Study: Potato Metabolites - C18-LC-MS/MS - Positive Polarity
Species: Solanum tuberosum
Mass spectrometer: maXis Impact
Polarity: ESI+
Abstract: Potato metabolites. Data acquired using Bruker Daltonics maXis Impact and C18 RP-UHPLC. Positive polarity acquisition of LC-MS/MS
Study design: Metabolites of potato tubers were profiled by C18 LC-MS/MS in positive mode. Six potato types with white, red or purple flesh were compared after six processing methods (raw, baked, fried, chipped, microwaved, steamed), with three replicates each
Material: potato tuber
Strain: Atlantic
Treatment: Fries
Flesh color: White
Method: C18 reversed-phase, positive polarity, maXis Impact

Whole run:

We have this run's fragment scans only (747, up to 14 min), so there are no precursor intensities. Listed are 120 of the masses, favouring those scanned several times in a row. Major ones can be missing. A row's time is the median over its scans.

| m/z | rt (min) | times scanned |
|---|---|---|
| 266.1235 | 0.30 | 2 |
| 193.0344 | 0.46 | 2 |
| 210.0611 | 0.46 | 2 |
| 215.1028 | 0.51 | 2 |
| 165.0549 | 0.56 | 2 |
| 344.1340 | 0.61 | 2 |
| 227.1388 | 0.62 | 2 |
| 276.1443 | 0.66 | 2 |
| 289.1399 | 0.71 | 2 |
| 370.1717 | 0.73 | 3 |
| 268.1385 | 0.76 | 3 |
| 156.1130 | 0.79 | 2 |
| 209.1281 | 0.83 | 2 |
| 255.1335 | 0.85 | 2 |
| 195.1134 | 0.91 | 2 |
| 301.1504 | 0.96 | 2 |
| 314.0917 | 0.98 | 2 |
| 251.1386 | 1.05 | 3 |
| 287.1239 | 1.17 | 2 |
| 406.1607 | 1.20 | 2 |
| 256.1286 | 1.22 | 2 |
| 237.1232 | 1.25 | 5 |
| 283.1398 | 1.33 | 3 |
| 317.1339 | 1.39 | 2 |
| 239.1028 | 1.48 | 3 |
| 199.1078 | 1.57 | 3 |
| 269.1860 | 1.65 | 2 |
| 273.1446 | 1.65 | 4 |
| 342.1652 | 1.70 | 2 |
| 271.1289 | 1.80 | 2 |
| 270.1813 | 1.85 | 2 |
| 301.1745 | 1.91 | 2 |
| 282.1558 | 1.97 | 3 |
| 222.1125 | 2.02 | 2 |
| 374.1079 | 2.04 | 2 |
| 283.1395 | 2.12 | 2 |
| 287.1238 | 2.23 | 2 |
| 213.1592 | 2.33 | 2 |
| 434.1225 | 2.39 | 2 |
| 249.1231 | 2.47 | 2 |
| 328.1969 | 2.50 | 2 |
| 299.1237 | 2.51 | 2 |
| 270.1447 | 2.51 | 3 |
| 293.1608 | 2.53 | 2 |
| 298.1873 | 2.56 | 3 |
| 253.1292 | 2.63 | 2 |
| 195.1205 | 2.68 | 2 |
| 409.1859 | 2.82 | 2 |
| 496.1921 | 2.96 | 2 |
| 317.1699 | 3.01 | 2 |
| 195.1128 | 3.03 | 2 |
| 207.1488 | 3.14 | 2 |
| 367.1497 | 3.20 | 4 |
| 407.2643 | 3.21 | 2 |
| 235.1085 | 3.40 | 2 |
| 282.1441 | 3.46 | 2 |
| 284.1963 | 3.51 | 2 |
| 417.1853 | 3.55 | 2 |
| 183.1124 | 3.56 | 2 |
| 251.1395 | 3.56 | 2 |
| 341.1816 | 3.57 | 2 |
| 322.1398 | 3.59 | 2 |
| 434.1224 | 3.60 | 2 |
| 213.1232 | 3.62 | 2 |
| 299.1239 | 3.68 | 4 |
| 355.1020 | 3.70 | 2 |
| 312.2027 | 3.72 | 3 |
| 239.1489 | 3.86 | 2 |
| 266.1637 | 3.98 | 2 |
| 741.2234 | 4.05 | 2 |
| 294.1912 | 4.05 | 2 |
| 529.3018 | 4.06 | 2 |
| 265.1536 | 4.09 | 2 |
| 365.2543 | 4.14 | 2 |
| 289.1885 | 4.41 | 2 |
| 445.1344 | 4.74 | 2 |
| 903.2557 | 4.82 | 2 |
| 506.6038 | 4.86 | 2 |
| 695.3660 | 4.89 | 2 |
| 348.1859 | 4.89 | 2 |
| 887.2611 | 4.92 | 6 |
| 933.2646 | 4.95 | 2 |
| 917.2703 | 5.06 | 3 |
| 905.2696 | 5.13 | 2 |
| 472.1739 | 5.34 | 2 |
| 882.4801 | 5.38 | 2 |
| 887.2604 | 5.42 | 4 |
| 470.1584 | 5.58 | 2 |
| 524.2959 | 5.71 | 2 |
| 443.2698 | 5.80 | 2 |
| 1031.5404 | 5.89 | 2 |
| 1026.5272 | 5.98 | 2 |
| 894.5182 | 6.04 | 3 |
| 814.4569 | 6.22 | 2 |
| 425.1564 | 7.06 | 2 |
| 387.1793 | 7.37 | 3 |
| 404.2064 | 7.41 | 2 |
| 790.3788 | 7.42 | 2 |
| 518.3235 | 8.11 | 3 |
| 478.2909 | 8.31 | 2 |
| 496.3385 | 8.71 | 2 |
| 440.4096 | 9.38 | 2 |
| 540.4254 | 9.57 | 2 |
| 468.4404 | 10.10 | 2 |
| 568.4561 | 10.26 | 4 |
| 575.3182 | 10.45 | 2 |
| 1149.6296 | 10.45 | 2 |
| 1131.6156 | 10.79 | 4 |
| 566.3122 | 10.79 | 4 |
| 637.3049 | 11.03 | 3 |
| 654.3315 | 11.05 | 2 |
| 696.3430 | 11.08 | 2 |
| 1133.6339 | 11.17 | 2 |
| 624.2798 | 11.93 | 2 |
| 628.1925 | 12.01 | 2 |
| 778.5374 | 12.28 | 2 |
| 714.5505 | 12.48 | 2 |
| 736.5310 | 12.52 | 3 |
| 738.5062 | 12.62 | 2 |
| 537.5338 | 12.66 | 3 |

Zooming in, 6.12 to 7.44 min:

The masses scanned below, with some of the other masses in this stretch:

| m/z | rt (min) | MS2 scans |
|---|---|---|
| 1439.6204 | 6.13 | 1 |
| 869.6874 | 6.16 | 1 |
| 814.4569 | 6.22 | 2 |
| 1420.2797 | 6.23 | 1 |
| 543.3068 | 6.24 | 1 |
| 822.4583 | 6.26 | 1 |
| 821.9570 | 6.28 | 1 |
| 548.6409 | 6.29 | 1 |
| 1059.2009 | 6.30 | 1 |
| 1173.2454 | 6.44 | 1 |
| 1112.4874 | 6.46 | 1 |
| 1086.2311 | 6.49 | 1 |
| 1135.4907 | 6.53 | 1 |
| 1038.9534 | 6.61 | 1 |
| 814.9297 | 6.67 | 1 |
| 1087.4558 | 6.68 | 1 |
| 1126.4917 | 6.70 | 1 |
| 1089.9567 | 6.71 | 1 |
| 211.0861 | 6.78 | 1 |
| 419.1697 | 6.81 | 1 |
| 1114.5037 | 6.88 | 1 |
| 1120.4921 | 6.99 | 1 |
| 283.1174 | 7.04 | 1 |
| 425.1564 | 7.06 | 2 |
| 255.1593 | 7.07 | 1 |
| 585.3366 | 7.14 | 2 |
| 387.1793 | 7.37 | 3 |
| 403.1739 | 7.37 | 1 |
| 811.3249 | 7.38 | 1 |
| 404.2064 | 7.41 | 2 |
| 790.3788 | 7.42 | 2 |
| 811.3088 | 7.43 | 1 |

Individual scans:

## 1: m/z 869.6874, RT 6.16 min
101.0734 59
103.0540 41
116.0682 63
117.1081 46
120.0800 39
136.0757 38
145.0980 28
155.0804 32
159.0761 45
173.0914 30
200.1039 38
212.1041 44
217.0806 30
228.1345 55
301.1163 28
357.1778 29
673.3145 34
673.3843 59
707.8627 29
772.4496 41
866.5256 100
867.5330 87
Low-mass fragments fit 159.0761 C6H11N2O3+, 103.0540 C8H7+.

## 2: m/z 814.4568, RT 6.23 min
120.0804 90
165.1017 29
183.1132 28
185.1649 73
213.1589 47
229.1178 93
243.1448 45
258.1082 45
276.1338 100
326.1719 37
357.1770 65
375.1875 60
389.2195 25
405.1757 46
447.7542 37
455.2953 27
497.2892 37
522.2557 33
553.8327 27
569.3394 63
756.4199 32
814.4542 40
Low-mass fragments fit 120.0804 C8H10N+.

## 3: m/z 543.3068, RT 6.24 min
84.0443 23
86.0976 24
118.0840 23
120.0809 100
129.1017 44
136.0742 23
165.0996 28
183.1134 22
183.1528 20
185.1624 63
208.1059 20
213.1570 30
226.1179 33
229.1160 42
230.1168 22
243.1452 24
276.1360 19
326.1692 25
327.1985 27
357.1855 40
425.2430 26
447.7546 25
Low-mass fragments fit 120.0809 C8H10N+, 86.0976 C5H12N+, 84.0443 C4H6NO+.

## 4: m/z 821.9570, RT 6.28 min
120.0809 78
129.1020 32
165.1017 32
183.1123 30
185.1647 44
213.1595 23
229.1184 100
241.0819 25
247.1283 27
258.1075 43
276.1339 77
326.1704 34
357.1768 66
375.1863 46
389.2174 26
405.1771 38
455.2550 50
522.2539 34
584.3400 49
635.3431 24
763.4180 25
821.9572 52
Low-mass fragments fit 120.0809 C8H10N+.

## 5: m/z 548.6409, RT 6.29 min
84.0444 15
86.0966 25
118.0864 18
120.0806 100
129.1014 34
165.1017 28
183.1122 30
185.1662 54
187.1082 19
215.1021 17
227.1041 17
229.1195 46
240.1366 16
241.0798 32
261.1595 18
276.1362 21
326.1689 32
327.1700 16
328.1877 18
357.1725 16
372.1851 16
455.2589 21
Low-mass fragments fit 120.0806 C8H10N+, 118.0864 C5H12NO2+, 86.0966 C5H12N+, 84.0444 C4H6NO+.

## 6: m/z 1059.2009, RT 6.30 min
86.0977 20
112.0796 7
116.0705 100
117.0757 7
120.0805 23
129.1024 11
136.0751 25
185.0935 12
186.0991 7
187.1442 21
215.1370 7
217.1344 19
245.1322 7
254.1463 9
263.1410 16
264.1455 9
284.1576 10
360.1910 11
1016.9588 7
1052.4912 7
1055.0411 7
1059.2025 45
Low-mass fragments fit 120.0805 C8H10N+, 116.0705 C5H10NO2+.

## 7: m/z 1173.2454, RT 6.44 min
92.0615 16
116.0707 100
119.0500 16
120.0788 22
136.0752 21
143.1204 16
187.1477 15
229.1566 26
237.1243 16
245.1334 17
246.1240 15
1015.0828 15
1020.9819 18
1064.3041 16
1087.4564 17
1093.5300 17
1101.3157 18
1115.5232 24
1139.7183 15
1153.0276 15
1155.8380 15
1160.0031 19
Low-mass fragments fit 116.0707 C5H10NO2+.

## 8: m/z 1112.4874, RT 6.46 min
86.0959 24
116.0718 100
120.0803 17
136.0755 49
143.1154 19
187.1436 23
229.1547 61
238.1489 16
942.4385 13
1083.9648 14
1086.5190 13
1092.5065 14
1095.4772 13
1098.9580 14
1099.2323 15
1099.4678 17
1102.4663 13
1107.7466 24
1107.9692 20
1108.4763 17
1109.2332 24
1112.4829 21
Low-mass fragments fit 120.0803 C8H10N+, 116.0718 C5H10NO2+, 86.0959 C5H12N+.

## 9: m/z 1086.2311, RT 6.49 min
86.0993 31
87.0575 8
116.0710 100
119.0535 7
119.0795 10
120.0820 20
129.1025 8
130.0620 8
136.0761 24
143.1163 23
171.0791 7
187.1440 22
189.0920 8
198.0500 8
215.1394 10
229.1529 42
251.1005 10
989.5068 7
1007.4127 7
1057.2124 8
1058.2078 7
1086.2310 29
Low-mass fragments fit 120.0820 C8H10N+, 116.0710 C5H10NO2+.

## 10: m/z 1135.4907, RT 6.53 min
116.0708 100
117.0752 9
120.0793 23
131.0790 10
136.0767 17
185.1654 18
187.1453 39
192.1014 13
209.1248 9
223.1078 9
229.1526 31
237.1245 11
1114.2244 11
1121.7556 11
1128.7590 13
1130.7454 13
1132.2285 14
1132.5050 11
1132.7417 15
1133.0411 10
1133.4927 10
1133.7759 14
Low-mass fragments fit 136.0767 C8H10NO+, 116.0708 C5H10NO2+.

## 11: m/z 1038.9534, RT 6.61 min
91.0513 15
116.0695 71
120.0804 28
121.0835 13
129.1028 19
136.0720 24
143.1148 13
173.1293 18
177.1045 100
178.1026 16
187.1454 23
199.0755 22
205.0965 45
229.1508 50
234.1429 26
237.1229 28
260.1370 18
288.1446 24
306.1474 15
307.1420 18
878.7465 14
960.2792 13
Low-mass fragments fit 120.0804 C8H10N+, 116.0695 C5H10NO2+.

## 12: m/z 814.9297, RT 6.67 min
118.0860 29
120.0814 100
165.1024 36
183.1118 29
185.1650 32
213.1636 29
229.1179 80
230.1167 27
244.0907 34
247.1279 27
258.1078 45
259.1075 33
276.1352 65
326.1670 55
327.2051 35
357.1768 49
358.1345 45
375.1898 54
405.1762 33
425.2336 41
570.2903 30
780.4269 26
Low-mass fragments fit 120.0814 C8H10N+, 118.0860 C5H12NO2+.

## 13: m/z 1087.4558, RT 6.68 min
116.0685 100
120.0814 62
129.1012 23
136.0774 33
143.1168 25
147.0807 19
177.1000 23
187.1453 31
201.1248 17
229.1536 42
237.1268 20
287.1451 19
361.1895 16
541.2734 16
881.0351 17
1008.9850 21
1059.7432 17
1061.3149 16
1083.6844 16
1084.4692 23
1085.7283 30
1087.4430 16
Low-mass fragments fit 120.0814 C8H10N+.

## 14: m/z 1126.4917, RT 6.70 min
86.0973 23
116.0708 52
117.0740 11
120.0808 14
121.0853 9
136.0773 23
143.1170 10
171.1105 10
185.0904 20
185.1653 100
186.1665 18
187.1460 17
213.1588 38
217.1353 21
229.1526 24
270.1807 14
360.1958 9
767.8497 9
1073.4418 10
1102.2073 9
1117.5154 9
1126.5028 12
Low-mass fragments fit 121.0853 C5H13O3+, 120.0808 C8H10N+, 116.0708 C5H10NO2+, 86.0973 C5H12N+.

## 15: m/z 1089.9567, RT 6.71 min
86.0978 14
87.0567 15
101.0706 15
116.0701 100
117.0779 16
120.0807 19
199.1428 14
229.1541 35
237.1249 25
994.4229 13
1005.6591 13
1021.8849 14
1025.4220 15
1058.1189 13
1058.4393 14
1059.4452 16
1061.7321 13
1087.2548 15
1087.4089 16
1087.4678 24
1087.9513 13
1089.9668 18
Low-mass fragments fit 120.0807 C8H10N+, 116.0701 C5H10NO2+, 101.0706 C4H9N2O+.

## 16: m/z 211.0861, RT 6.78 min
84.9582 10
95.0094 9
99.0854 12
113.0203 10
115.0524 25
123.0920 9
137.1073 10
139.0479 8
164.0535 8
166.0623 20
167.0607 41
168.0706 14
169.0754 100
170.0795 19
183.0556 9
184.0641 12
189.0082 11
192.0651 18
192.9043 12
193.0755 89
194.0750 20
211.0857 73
Precursor loses H2O to 193.0755, C2H2O to 169.0754. Likely formula C13H10N2O ([M+H]+, ion C13H11N2O+). A better scan would help confirm this. (p = 0.82).
Chance of each structure for C13H10N2O [M+H]+: 0.39 1-acetyl beta carboline, CC(=O)c1nccc2c1[nH]c1ccccc12 | 0.61 something else

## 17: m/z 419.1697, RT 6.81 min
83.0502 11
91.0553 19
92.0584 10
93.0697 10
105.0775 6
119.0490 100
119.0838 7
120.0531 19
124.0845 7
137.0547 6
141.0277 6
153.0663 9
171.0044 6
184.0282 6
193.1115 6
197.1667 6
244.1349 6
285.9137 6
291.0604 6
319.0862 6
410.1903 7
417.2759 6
Ion formula probably C22H27O8+. A better scan would help confirm this. (p = 0.80).
Chance of each structure for C22H26O8 [M+H]+: 0.09 Cc1cccc(C(=O)Oc2ccc(CCOC3OC(CO)C(O)C(O)C3O)cc2)c1 | 0.07 Cc1ccccc1C(=O)Oc1ccc(CCOC2OC(CO)C(O)C(O)C2O)cc1 | 0.05 Cc1ccc(C(=O)Oc2ccc(CCOC3OC(CO)C(O)C(O)C3O)cc2)cc1 | 0.79 something else

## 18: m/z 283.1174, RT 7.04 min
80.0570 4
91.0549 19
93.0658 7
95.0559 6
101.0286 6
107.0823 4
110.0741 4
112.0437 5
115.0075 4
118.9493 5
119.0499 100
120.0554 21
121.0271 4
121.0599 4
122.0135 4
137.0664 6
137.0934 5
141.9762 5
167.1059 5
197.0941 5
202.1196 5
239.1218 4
Peaks explained: 167.1059 C10H15O2+, 119.0499 C8H7O+, 91.0549 C7H7+. Ion formula probably C14H19O6+. (p = 0.60)

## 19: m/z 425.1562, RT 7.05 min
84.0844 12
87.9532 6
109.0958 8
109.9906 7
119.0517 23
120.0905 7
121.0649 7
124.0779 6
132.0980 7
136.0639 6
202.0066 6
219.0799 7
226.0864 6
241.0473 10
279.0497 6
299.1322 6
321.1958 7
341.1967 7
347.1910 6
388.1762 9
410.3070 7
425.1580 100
Ion formula probably C22H26NaO7+. Another ion of the same compound would help confirm this.

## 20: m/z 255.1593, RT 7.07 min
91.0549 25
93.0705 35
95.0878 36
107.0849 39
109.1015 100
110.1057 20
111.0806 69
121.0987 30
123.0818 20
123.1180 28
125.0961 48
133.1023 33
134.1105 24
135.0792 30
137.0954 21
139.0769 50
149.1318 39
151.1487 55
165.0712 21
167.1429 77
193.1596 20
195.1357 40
Precursor loses C5H8O4 to 123.1180, C6H10O4 to 109.1015. Fragments: 167.1429 C11H19O+, 109.1015 C8H13+. Likely formula C14H22O4 ([M+H]+, ion C14H23O4+). (p = 0.85)

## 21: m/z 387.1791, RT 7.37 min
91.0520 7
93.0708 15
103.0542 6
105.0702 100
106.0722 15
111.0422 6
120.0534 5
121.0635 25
Likely formula C22H26O6 ([M+H]+, ion C22H27O6+). A better scan would help confirm this. (p = 0.81).
Chance of each structure for C22H26O6 [M+H]+: 0.35 Cc1ccc(C2OC3COC(c4ccc(C)cc4)OC3C(C(O)CO)O2)cc1 | 0.09 Cc1cccc(C2OC3COC(c4cccc(C)c4)OC3C(C(O)CO)O2)c1 | 0.05 Cc1ccc(C2OC3COC(c4ccccc4C)OC3C(C(O)CO)O2)cc1 | 0.51 something else

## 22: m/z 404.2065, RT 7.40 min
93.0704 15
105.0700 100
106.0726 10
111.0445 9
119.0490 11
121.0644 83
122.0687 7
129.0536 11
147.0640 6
Appears at about the same time as scan 21, and the two masses fit one molecule, C22H26O6, as [M+H]+ there and [M+NH4]+ here. So this ion is probably C22H30NO6+.
Chance of each structure for C22H26O6 [M+NH4]+: 0.47 Cc1ccc(C2OC3COC(c4ccc(C)cc4)OC3C(C(O)CO)O2)cc1 | 0.09 Cc1ccc(C2OCC(C(O)C(O)C3COC(c4ccc(C)cc4)O3)O2)cc1 | 0.04 Cc1ccccc1C1OC2COC(c3ccccc3C)OC2C(C(O)CO)O1 | 0.03 Cc1ccc(C2OCC(C3OC(c4ccc(C)cc4)OC3C(O)CO)O2)cc1 | 0.37 something else

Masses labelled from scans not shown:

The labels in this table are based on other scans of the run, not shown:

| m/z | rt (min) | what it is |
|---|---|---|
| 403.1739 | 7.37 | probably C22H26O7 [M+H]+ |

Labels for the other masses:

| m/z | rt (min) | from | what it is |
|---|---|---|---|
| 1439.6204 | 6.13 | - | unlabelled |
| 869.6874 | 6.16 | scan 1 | unlabelled |
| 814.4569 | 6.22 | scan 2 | unlabelled |
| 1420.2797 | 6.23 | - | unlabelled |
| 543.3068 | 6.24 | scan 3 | unlabelled |
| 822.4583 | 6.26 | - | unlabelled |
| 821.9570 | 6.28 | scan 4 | unlabelled |
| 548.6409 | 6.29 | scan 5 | unlabelled |
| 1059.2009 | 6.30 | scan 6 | unlabelled |
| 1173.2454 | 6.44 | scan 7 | unlabelled |
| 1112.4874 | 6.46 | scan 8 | unlabelled |
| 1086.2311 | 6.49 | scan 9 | unlabelled |
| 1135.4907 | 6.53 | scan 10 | unlabelled |
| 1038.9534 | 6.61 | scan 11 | unlabelled |
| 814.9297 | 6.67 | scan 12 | unlabelled |
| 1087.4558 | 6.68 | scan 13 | unlabelled |
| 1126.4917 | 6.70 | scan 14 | unlabelled |
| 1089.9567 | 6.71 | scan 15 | unlabelled |
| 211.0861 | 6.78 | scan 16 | probably C13H10N2O [M+H]+ |
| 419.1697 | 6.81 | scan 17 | tentatively C22H27O8+ |
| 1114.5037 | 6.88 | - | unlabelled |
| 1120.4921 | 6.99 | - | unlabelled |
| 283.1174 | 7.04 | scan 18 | tentatively C14H19O6+ |
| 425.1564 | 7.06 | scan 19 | tentatively C22H26NaO7+ |
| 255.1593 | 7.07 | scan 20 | probably C14H22O4 [M+H]+ |
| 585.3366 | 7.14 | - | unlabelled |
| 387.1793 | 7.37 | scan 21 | probably C22H26O6 [M+H]+ |
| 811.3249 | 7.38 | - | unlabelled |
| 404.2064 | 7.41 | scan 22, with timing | probably [M+NH4]+ of the molecule that gives 387.1793 (C22H26O6) |
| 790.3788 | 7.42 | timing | probably [2M+NH4]+ of the molecule that gives 387.1793 (C22H26O6) |
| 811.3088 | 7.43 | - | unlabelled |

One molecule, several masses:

- At 7.37 min, 3 masses probably come from one molecule, C22H26O6: 387.1793 [M+H]+, 404.2064 [M+NH4]+ and 790.3788 [2M+NH4]+.